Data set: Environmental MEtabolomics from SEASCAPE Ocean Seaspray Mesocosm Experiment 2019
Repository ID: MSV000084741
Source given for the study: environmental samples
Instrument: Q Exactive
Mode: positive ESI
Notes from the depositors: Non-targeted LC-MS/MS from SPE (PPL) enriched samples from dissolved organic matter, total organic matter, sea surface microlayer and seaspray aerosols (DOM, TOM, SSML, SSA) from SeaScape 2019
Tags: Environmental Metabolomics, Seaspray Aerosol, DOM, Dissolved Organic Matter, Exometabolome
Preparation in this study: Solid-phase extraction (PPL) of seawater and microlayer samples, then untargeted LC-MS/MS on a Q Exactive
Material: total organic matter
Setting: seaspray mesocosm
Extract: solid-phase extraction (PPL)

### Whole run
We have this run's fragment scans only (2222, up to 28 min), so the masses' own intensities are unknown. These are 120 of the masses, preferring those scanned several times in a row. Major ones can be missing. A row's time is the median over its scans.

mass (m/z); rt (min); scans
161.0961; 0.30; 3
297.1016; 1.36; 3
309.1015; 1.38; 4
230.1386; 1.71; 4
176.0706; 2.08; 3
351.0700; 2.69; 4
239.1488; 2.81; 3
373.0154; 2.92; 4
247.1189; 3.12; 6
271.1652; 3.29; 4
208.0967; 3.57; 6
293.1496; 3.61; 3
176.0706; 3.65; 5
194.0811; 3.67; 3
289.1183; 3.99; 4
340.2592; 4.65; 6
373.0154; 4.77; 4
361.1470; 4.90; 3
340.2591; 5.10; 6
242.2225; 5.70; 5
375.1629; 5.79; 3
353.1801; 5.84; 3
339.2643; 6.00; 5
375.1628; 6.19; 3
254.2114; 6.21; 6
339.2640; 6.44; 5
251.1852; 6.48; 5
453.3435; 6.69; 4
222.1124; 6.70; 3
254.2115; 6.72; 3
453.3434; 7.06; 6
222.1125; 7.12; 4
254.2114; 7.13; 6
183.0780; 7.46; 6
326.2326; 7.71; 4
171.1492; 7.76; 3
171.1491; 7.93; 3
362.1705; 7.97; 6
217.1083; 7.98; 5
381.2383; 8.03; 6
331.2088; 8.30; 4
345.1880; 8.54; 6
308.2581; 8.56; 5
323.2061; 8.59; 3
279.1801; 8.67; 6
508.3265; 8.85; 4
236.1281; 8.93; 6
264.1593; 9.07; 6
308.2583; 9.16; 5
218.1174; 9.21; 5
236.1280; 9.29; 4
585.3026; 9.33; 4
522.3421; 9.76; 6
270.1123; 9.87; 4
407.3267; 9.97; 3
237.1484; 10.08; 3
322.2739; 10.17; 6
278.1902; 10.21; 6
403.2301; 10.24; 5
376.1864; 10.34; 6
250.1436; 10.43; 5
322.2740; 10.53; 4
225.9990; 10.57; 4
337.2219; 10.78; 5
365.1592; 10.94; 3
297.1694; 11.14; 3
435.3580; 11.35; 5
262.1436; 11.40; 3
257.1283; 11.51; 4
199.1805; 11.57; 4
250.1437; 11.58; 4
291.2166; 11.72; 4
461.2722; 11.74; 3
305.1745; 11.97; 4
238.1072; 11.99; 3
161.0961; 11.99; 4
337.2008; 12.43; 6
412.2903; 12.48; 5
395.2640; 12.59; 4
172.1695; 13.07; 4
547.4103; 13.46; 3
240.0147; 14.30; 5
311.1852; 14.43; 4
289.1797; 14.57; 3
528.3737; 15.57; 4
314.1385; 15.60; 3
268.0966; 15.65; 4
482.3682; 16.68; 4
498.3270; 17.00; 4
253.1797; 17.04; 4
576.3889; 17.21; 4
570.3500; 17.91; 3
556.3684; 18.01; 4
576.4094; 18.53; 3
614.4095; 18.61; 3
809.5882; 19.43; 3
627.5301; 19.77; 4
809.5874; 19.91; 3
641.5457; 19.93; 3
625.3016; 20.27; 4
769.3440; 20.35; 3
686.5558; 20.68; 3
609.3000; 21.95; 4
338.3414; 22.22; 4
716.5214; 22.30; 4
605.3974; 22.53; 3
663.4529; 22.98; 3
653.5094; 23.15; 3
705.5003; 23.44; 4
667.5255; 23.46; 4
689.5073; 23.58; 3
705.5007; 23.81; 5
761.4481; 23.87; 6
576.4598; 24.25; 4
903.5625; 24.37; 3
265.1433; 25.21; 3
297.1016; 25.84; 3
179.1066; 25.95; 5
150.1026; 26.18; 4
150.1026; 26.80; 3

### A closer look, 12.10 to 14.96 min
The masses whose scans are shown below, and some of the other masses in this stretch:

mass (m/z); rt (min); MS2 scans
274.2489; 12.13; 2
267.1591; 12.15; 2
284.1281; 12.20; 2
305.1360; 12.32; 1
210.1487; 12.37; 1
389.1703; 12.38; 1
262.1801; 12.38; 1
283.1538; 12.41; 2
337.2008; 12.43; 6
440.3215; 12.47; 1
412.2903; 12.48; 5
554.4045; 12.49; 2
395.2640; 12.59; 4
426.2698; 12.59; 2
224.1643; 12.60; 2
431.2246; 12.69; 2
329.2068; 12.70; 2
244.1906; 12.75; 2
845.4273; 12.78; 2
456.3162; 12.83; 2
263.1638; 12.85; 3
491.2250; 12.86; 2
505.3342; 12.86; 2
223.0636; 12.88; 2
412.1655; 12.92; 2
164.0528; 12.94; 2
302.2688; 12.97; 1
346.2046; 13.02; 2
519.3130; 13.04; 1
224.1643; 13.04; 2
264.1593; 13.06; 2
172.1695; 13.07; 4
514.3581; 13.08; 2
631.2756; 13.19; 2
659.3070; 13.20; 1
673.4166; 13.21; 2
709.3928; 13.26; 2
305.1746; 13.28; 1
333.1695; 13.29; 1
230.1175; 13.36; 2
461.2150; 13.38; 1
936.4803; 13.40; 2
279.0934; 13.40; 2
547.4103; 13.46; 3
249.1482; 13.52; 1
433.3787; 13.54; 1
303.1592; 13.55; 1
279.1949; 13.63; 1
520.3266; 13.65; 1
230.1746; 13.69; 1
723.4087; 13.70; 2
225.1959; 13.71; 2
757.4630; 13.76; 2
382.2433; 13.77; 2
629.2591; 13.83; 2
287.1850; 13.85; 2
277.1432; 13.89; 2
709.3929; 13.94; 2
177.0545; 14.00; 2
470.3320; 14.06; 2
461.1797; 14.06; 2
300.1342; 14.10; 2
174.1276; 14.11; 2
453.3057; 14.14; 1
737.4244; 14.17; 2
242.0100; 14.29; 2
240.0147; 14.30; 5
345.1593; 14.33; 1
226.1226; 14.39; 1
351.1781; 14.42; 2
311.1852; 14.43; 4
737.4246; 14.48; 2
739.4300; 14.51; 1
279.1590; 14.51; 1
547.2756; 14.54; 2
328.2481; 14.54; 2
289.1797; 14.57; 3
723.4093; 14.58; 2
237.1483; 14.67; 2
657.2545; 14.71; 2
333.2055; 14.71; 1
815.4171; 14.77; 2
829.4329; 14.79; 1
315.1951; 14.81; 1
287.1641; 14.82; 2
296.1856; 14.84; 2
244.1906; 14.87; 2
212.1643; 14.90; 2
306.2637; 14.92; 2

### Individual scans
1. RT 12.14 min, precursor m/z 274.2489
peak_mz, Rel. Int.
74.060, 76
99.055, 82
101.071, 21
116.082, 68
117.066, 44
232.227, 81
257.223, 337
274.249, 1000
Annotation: Ion C14H32N3O2+, likely [M+H]+ of C14H31N3O2; structure open. Estimated probability 1.00.
Annotated peaks:
- 74.060 C3H8NO+
- 99.055 C4H7N2O+
- 101.071 C4H9N2O+
- 116.082 C4H10N3O+
- 117.066 C4H9N2O2+
- 232.227 C13H30NO2+ (CH2N2 lost)
- 257.223 C14H29N2O2+ (NH3 lost)
- 274.249 precursor
Candidates for C14H31N3O2 [M+H]+, with the chance of each:
- 0.48 2-(3-decoxy-2-hydroxypropyl)guanidine, CCCCCCCCCCOCC(O)CN=C(N)N
- 0.52 something else

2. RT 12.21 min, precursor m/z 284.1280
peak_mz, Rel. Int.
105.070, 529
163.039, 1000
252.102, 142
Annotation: Ion C17H18NO3+, likely [M+H]+ of C17H17NO3; structure open. Estimated probability 1.00.
Annotated peaks:
- 105.070 C8H9+
- 163.039 C9H7O3+
- 252.102 C16H14NO2+ (CH4O lost)
Candidates for C17H17NO3 [M+H]+, with the chance of each:
- 0.30 methyl 2-(2-phenylethylcarbamoyl)benzoate, COC(=O)c1ccccc1C(=O)NCCc1ccccc1
- 0.04 3-(3,4-dihydroxyphenyl)-N-(2-phenylethyl)prop-2-enamide, O=C(C=Cc1ccc(O)c(O)c1)NCCc1ccccc1
- 0.04 methyl 4-(2-phenylethylcarbamoyl)benzoate, COC(=O)c1ccc(C(=O)NCCc2ccccc2)cc1
- 0.62 something else

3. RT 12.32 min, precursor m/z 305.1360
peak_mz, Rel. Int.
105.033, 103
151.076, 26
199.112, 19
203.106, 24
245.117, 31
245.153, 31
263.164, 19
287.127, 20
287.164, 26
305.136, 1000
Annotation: Ion formula probably C15H22NaO5+. Another ion of the same compound would help confirm this. Estimated probability 0.85.
Annotated peaks:
- 105.033 C7H5O+
- 151.076 C9H11O2+
- 199.112 C14H15O+
- 203.106 C13H15O2+
- 245.117 C15H17O3+
- 305.136 precursor

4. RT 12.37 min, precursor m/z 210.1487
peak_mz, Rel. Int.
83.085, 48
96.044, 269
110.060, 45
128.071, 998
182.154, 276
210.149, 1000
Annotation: Composition C12H20NO2+; not identified further. Estimated probability 1.00.
Annotated peaks:
- 83.085 C6H11+
- 96.044 C5H6NO+
- 110.060 C6H8NO+
- 128.071 C6H10NO2+ (C6H10 lost)
- 182.154 C11H20NO+ (CO lost)
- 210.149 precursor

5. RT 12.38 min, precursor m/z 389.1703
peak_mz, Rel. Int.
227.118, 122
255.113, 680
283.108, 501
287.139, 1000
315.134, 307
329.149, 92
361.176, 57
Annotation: Ion C20H25N2O6+, likely [M+H]+ of C20H24N2O6; structure open. Estimated probability 0.89.
Annotated peaks:
- 227.118 C14H15N2O+
- 255.113 C15H15N2O2+
- 283.108 C16H15N2O3+
- 287.139 C16H19N2O3+
- 315.134 C17H19N2O4+ (C3H6O2 lost)
- 329.149 C18H21N2O4+ (C2H4O2 lost)
- 361.176 C19H25N2O5+ (CO lost)

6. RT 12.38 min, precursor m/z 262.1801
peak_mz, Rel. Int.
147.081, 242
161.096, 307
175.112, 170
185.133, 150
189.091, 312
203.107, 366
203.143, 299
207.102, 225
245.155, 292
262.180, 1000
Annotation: Ion formula probably C16H24NO2+. Estimated probability 0.89.
Annotated peaks:
- 147.081 C10H11O+
- 161.096 C11H13O+
- 175.112 C12H15O+ (C4H9NO lost)
- 185.133 C14H17+ (C2H7NO2 lost)
- 189.091 C12H13O2+ (C4H11N lost)
- 203.107 C13H15O2+ (C3H9N lost)
- 203.143 C14H19O+ (C2H5NO lost)
- 262.180 precursor

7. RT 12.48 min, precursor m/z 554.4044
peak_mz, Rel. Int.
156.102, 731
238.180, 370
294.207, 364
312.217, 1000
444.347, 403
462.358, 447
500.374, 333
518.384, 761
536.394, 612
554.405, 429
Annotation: Composition C31H56NO7+; not identified further. Estimated probability 0.91.
Annotated peaks:
- 156.102 C8H14NO2+
- 238.180 C14H24NO2+
- 294.207 C17H28NO3+
- 312.217 C17H30NO4+
- 444.347 C28H46NO3+
- 462.358 C28H48NO4+ (C3H8O3 lost)
- 500.374 C31H50NO4+ (3 H2O lost)
- 518.384 C31H52NO5+ (2 H2O lost)
- 536.394 C31H54NO6+ (H2O lost)
- 554.405 precursor

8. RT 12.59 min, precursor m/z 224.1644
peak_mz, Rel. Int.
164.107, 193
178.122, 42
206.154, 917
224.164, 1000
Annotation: Ion C13H22NO2+, likely [M+H]+ of C13H21NO2; structure open. Estimated probability 0.86.
Annotated peaks:
- 164.107 C10H14NO+ (C3H8O lost)
- 178.122 C11H16NO+ (C2H6O lost)
- 206.154 C13H20NO+ (H2O lost)
- 224.164 precursor

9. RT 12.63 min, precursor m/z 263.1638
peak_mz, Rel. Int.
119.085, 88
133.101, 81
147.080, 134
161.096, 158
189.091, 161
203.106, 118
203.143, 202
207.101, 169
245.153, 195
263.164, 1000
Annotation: Composition C16H23O3+; not identified further. Estimated probability 1.00.
Annotated peaks:
- 119.085 C9H11+
- 133.101 C10H13+
- 147.080 C10H11O+
- 161.096 C11H13O+
- 189.091 C12H13O2+ (C4H10O lost)
- 203.106 C13H15O2+ (C3H8O lost)
- 203.143 C14H19O+ (C2H4O2 lost)
- 207.101 C12H15O3+ (C4H8 lost)
- 245.153 C16H21O2+ (H2O lost)
- 263.164 precursor

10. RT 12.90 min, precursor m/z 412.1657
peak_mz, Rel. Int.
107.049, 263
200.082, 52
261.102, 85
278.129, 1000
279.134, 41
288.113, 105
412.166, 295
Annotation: [M+H]+ of Coelenteramide (C25H21N3O3); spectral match. n1cc(-c2ccc(O)cc2)nc(Cc2ccccc2)c1N=C(O)Cc1ccc(O)cc1 Stereochemistry is not determined.
Annotated peaks:
- 107.049 C7H7O+ hydroxybenzyl
- 200.082 C11H10N3O+
- 261.102 C17H13N2O+ (*c1ncc(-c2ccc(O)cc2)nc1Cc1ccccc1)
- 278.129 C17H16N3O+
- 288.113 C18H14N3O+
- 412.166 precursor

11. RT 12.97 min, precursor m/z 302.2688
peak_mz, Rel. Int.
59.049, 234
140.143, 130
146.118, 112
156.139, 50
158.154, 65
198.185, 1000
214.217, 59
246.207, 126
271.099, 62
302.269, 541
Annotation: Composition C17H36NO3+; not identified further. Estimated probability 0.93.
Annotated peaks:
- 59.049 C3H7O+
- 140.143 C9H18N+
- 146.118 C7H16NO2+
- 156.139 C9H18NO+
- 158.154 C9H20NO+
- 198.185 C12H24NO+
- 214.217 C13H28NO+ (C4H8O2 lost)
- 246.207 C13H28NO3+ (C4H8 lost)
- 302.269 precursor

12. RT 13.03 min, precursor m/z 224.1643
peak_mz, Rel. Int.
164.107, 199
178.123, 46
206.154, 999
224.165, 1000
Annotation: Ion C13H22NO2+, likely [M+H]+ of C13H21NO2; structure open. Estimated probability 0.86.
Annotated peaks:
- 164.107 C10H14NO+ (C3H8O lost)
- 178.123 C11H16NO+ (C2H6O lost)
- 206.154 C13H20NO+ (H2O lost)
- 224.165 precursor

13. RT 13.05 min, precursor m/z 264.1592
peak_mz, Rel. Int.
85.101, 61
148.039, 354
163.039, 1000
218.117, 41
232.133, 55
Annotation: Composition C15H22NO3+; not identified further. Estimated probability 1.00.
Annotated peaks:
- 85.101 C6H13+
- 148.039 C8H6NO2+
- 163.039 C9H7O3+
- 218.117 C13H16NO2+ (C2H6O lost)
- 232.133 C14H18NO2+ (CH4O lost)

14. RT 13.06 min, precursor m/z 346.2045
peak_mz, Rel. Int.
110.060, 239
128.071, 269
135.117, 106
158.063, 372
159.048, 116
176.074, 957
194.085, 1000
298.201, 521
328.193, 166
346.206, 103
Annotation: Ion formula probably C17H32NO4S+. Estimated probability 0.87.
Annotated peaks:
- 110.060 C6H8NO+
- 128.071 C6H10NO2+
- 135.117 C10H15+
- 158.063 C7H12NOS+
- 159.048 C7H11O2S+
- 176.074 C7H14NO2S+
- 194.085 C7H16NO3S+
- 298.201 C16H28NO4+ (CH4S lost)
- 328.193 C17H30NO3S+ (H2O lost)
- 346.206 precursor

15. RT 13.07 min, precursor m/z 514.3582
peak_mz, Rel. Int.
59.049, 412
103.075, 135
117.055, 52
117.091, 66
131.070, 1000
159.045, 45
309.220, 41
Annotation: Ion C24H52NO10+, likely [M+NH4]+ of C24H48O10; structure open. Estimated probability 0.95.
Annotated peaks:
- 59.049 C3H7O+
- 103.075 C5H11O2+
- 117.055 C5H9O3+
- 117.091 C6H13O2+
- 131.070 C6H11O3+
Candidates for C24H48O10 [M+NH4]+, with the chance of each:
- 0.16 CC(O)COC(C)COC(C)COC(C)COC(C)COC(C)COC(C)COC(C)C(=O)O (in silico)
- 0.08 CC(O)COC(C)COC(C)COC(C)C(=O)OC(C)COC(C)COC(C)COC(C)CO
- 0.04 CC(O)COC(C)COC(C)COC(C)COC(C)COC(C)COC(C)COCCC(=O)O
- 0.72 something else

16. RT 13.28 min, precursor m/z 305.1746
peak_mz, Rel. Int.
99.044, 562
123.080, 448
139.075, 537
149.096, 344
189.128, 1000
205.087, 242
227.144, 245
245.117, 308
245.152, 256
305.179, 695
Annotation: Composition C18H25O4+; not identified further. Estimated probability 1.00.
Annotated peaks:
- 99.044 C5H7O2+
- 123.080 C8H11O+
- 139.075 C8H11O2+
- 149.096 C10H13O+
- 189.128 C13H17O+
- 205.087 C12H13O3+
- 245.117 C15H17O3+ (C3H8O lost)

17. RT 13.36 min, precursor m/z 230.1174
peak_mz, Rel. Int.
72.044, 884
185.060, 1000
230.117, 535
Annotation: Ion C14H16NO2+, likely [M+H]+ of C14H15NO2; structure open. Estimated probability 1.00.
Annotated peaks:
- 72.044 C3H6NO+
- 185.060 C12H9O2+ (C2H7N lost)
- 230.117 precursor
Candidates for C14H15NO2 [M+H]+, with the chance of each:
- 0.15 Cc1oc(-c2ccccc2)cc1C(=O)N(C)C (in silico)
- 0.85 something else

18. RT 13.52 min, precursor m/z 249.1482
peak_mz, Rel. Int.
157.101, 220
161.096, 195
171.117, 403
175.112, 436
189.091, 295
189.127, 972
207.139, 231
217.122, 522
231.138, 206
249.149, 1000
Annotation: Composition C15H21O3+; not identified further. Estimated probability 1.00.
Annotated peaks:
- 157.101 C12H13+ (C3H8O3 lost)
- 161.096 C11H13O+ (C4H8O2 lost)
- 171.117 C13H15+ (C2H6O3 lost)
- 175.112 C12H15O+ (C3H6O2 lost)
- 189.091 C12H13O2+ (C3H8O lost)
- 189.127 C13H17O+ (C2H4O2 lost)
- 207.139 C13H19O2+ (C2H2O lost)
- 217.122 C14H17O2+ (CH4O lost)
- 231.138 C15H19O2+ (H2O lost)
- 249.149 precursor

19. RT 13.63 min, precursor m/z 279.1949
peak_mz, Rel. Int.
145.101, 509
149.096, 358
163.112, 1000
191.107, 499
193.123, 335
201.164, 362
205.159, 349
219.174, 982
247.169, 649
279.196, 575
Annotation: Composition C17H27O3+; not identified further. Estimated probability 1.00.
Annotated peaks:
- 145.101 C11H13+
- 149.096 C10H13O+
- 163.112 C11H15O+
- 191.107 C12H15O2+ (C5H12O lost)
- 193.123 C12H17O2+ (C5H10O lost)
- 201.164 C15H21+ (C2H6O3 lost)
- 205.159 C14H21O+ (C3H6O2 lost)
- 219.174 C15H23O+ (C2H4O2 lost)
- 247.169 C16H23O2+ (CH4O lost)
- 279.196 precursor

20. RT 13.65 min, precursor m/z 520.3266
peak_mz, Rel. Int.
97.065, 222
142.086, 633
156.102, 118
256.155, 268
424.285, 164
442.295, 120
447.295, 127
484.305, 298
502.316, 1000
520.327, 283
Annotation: Composition C29H46NO7+; not identified further. Estimated probability 0.93.
Annotated peaks:
- 97.065 C6H9O+
- 142.086 C7H12NO2+
- 156.102 C8H14NO2+
- 256.155 C13H22NO4+
- 424.285 C27H38NO3+
- 442.295 C27H40NO4+ (C2H6O3 lost)
- 484.305 C29H42NO5+ (2 H2O lost)
- 502.316 C29H44NO6+ (H2O lost)
- 520.327 precursor

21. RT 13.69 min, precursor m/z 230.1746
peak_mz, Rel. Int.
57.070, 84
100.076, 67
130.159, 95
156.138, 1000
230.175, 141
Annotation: Ion C12H24NO3+, likely [M+H]+ of C12H23NO3; structure open. Estimated probability 0.89.
Annotated peaks:
- 57.070 C4H9+
- 100.076 C5H10NO+
- 130.159 C8H20N+
- 156.138 C9H18NO+ (C3H6O2 lost)
- 230.175 precursor
Candidates for C12H23NO3 [M+H]+, with the chance of each:
- 0.49 methyl 3-(dibutylamino)-3-oxopropanoate, CCCCN(CCCC)C(=O)CC(=O)OC
- 0.51 something else

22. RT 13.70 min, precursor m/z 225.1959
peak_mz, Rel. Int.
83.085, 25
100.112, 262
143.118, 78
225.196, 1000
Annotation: Best structure, with high confidence: Dicyclohexylurea, O=C(NC1CCCCC1)NC1CCCCC1 (C13H24N2O, [M+H]+). Estimated probability 0.98.
Annotated peaks:
- 83.085 C6H11+ (*C1CCCCC1)
- 100.112 C6H14N+ (*NC1CCCCC1)
- 143.118 C7H15N2O+ (*NC(=O)NC1CCCCC1)
- 225.196 precursor
Candidates for C13H24N2O [M+H]+, with the chance of each:
- 0.98 Dicyclohexylurea, O=C(NC1CCCCC1)NC1CCCCC1
- 0.02 something else

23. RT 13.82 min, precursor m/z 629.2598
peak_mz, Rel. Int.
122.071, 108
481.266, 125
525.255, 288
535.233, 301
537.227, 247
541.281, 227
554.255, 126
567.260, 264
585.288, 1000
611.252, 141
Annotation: C32H39F2N4O5S+ fits the precursor's mass; [M+H]+ of C32H38F2N4O5S. Structure not assigned.
Annotated peaks:
- 122.071 C6H8N3+
- 567.260 C31H37F2N4O2S+ (CH2O3 lost)
- 585.288 C31H39F2N4O5+ (CS lost)

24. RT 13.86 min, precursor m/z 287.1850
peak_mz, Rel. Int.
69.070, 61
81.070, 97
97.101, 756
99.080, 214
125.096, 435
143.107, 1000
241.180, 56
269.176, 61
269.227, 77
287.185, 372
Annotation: Composition C15H27O5+; not identified further. Estimated probability 0.98.
Annotated peaks:
- 69.070 C5H9+
- 81.070 C6H9+
- 97.101 C7H13+
- 99.080 C6H11O+
- 125.096 C8H13O+
- 143.107 C8H15O2+
- 241.180 C14H25O3+ (CH2O2 lost)
- 287.185 precursor

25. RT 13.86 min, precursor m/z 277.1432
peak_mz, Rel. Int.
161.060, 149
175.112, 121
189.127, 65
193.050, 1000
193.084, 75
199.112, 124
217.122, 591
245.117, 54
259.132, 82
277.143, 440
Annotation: Composition C16H21O4+; not identified further. Estimated probability 0.98.
Annotated peaks:
- 161.060 C10H9O2+
- 175.112 C12H15O+
- 189.127 C13H17O+ (C3H4O3 lost)
- 193.050 C10H9O4+ (C6H12 lost)
- 199.112 C14H15O+ (C2H6O3 lost)
- 217.122 C14H17O2+ (C2H4O2 lost)
- 245.117 C15H17O3+ (CH4O lost)
- 259.132 C16H19O3+ (H2O lost)
- 277.143 precursor

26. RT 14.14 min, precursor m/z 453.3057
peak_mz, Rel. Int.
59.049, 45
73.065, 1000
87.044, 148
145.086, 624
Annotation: Ion formula probably C22H45O9+. Another ion of the same compound would help confirm this. Estimated probability 0.63.
Annotated peaks:
- 59.049 C3H7O+
- 73.065 C4H9O+
- 87.044 C4H7O2+
- 145.086 C7H13O3+

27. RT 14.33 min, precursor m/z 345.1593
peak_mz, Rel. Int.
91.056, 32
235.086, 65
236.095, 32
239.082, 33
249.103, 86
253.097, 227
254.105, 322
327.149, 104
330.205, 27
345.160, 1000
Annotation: Ion C22H21N2O2+, likely [M+H]+ of C22H20N2O2; structure open. Estimated probability 0.90.
Annotated peaks:
- 235.086 C15H11N2O+
- 239.082 C14H11N2O2+
- 249.103 C16H13N2O+ (C6H8O lost)
- 253.097 C15H13N2O2+ (C7H8 lost)
- 254.105 C15H14N2O2+•
- 327.149 C22H19N2O+ (H2O lost)
- 345.160 precursor

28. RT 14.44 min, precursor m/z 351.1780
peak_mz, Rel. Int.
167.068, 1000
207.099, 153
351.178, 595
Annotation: Ion C17H28NaO6+, likely [M+Na]+ of C17H28O6; structure open. Estimated probability 0.96.
Annotated peaks:
- 167.068 C7H12NaO3+
- 207.099 C10H16NaO3+
- 351.178 precursor

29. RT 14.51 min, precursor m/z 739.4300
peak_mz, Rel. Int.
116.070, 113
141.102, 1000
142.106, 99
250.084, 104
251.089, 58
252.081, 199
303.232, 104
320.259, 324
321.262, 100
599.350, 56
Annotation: By mass alone: 141.102 C7H13N2O+, 116.070 C5H10NO2+.

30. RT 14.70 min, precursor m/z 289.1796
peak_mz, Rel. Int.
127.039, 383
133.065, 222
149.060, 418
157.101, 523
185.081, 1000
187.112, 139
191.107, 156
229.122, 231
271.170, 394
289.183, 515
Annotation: Composition C18H25O3+; not identified further. Estimated probability 1.00.
Annotated peaks:
- 127.039 C6H7O3+
- 133.065 C9H9O+
- 149.060 C9H9O2+
- 157.101 C12H13+
- 187.112 C13H15O+
- 191.107 C12H15O2+ (C6H10O lost)
- 229.122 C15H17O2+ (C3H8O lost)
- 271.170 C18H23O2+ (H2O lost)
- 289.183 precursor

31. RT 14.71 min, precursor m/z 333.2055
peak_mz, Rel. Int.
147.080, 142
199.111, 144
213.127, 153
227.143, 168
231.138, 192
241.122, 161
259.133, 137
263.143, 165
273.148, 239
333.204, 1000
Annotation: Composition C20H29O4+; not identified further. Estimated probability 0.98.
Annotated peaks:
- 147.080 C10H11O+
- 199.111 C14H15O+
- 213.127 C15H17O+
- 227.143 C16H19O+
- 231.138 C15H19O2+
- 259.133 C16H19O3+ (C4H10O lost)
- 263.143 C19H19O+
- 273.148 C17H21O3+ (C3H8O lost)
- 333.204 precursor

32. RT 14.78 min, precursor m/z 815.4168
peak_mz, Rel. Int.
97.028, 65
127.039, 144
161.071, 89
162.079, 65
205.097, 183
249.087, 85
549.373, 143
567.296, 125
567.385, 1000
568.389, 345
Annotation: By mass alone: 127.039 C6H7O3+, 97.028 C5H5O2+.

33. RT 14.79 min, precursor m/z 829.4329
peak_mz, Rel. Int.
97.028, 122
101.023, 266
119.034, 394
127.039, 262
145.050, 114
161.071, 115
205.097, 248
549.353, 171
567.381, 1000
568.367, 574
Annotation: By mass alone: 145.050 C6H9O4+, 127.039 C6H7O3+, 119.034 C4H7O4+, 101.023 C4H5O3+, 97.028 C5H5O2+.

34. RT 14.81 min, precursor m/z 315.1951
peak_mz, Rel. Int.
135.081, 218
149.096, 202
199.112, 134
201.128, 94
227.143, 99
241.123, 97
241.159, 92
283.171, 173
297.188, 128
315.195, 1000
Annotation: Composition C20H27O3+; not identified further. Estimated probability 0.99.
Annotated peaks:
- 135.081 C9H11O+
- 149.096 C10H13O+
- 199.112 C14H15O+
- 201.128 C14H17O+
- 227.143 C16H19O+ (C4H8O2 lost)
- 241.159 C17H21O+ (C3H6O2 lost)
- 315.195 precursor

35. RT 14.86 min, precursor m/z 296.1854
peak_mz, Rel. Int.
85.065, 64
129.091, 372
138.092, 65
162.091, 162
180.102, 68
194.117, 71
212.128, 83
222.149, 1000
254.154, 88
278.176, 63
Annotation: Ion C16H26NO4+, likely [M+H]+ of C16H25NO4; structure open. Estimated probability 0.96.
Annotated peaks:
- 85.065 C5H9O+
- 129.091 C7H13O2+
- 138.092 C8H12NO+
- 162.091 C10H12NO+
- 180.102 C10H14NO2+
- 194.117 C11H16NO2+
- 212.128 C11H18NO3+ (C5H8O lost)
- 222.149 C13H20NO2+ (C3H6O2 lost)

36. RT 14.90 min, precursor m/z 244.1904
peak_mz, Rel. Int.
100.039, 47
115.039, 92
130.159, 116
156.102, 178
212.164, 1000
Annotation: Ion C13H26NO3+, likely [M+H]+ of C13H25NO3; structure open. Estimated probability 0.99.
Annotated peaks:
- 100.039 C4H6NO2+
- 115.039 C5H7O3+
- 130.159 C8H20N+
- 156.102 C8H14NO2+ (C5H12O lost)
- 212.164 C12H22NO2+ (CH4O lost)
Candidates for C13H25NO3 [M+H]+, with the chance of each:
- 0.24 methyl 4-[bis(2-methylpropyl)amino]-4-oxobutanoate, COC(=O)CCC(=O)N(CC(C)C)CC(C)C
- 0.15 CCCCN(CCCC)C(=O)CCC(=O)OC (in silico)
- 0.61 something else

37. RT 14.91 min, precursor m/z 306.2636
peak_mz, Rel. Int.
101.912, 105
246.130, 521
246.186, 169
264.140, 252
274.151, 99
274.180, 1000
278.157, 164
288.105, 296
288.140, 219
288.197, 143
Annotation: Ion formula probably C16H36NO4+. A better scan would help confirm this.

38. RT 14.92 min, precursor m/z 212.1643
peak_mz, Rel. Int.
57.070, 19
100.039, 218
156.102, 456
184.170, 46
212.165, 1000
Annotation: Composition C12H22NO2+; not identified further. Estimated probability 1.00.
Annotated peaks:
- 57.070 C4H9+
- 100.039 C4H6NO2+
- 156.102 C8H14NO2+ (C4H8 lost)
- 184.170 C11H22NO+ (CO lost)
- 212.165 precursor

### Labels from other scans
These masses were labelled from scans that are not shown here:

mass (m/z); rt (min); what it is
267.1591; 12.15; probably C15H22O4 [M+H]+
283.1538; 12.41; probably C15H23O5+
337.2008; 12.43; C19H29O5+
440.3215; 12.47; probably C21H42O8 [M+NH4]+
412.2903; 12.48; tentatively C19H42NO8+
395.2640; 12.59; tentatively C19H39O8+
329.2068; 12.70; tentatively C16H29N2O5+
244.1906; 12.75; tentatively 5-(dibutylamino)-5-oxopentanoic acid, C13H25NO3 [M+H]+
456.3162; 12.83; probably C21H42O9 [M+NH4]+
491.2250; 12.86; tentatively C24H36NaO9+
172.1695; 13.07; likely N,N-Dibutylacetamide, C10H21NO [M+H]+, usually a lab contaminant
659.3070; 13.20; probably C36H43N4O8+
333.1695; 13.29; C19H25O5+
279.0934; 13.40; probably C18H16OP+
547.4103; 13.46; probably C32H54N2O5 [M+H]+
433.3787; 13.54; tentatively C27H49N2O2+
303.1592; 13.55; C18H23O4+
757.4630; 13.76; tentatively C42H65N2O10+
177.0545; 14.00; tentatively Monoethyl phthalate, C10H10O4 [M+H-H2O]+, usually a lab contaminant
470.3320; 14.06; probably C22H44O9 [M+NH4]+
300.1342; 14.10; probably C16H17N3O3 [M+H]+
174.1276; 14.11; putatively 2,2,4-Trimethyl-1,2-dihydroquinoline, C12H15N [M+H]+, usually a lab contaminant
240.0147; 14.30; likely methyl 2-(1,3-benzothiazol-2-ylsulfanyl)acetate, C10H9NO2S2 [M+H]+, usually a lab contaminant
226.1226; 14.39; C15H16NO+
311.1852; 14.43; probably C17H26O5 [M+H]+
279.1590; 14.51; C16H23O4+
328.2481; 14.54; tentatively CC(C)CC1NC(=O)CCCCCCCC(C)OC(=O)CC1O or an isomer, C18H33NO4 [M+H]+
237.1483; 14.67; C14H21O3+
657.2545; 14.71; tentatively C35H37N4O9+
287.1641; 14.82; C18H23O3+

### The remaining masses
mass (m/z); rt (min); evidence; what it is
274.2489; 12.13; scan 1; probably C14H31N3O2 [M+H]+
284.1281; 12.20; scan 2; probably C17H17NO3 [M+H]+
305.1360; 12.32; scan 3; tentatively C15H22NaO5+
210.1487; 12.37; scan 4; C12H20NO2+
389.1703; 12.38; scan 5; probably C20H24N2O6 [M+H]+
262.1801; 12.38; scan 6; tentatively C16H24NO2+
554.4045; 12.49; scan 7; C31H56NO7+
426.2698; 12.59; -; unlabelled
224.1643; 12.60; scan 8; probably C13H21NO2 [M+H]+
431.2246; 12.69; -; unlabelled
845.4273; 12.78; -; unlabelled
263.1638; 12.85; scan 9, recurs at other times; C16H23O3+ (perhaps background, or a peak's tail)
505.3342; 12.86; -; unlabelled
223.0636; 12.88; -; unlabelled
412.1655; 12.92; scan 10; putatively Coelenteramide, C25H21N3O3 [M+H]+
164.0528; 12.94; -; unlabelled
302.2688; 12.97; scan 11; C17H36NO3+
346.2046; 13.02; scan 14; tentatively C17H32NO4S+
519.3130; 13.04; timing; probably [M+Na]+ of the molecule that gives 514.3581 (C24H48O10)
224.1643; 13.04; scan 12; probably C13H21NO2 [M+H]+
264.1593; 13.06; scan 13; C15H22NO3+
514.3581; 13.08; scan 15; probably C24H48O10 [M+NH4]+
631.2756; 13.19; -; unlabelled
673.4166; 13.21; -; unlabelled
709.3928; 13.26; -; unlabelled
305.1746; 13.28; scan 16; C18H25O4+
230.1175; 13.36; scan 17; probably C14H15NO2 [M+H]+
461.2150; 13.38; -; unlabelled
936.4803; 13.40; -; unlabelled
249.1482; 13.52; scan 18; C15H21O3+
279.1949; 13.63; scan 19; C17H27O3+
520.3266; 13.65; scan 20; C29H46NO7+
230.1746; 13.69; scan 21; probably C12H23NO3 [M+H]+
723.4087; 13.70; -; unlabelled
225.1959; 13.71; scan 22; Dicyclohexylurea, C13H24N2O [M+H]+, usually a lab contaminant
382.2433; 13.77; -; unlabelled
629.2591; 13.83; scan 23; probably C32H38F2N4O5S [M+H]+
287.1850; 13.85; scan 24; C15H27O5+
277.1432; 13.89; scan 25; C16H21O4+
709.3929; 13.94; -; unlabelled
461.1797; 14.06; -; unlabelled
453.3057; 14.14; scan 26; tentatively C22H45O9+
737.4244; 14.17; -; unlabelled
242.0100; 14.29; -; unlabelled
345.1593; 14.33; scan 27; probably C22H20N2O2 [M+H]+
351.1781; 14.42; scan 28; probably C17H28O6 [M+Na]+
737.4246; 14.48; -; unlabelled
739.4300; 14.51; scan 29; unlabelled
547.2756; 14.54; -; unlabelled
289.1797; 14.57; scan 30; C18H25O3+
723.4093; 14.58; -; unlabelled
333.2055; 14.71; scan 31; C20H29O4+
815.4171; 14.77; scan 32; unlabelled
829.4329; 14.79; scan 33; unlabelled
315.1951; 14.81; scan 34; C20H27O3+
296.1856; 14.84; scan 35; probably C16H25NO4 [M+H]+
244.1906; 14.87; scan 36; probably C13H25NO3 [M+H]+
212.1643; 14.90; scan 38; C12H22NO2+
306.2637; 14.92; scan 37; tentatively C16H36NO4+

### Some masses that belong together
- At 13.08 min, 2 masses probably come from one molecule, C24H48O10: 514.3581 [M+NH4]+ and 519.3130 [M+Na]+.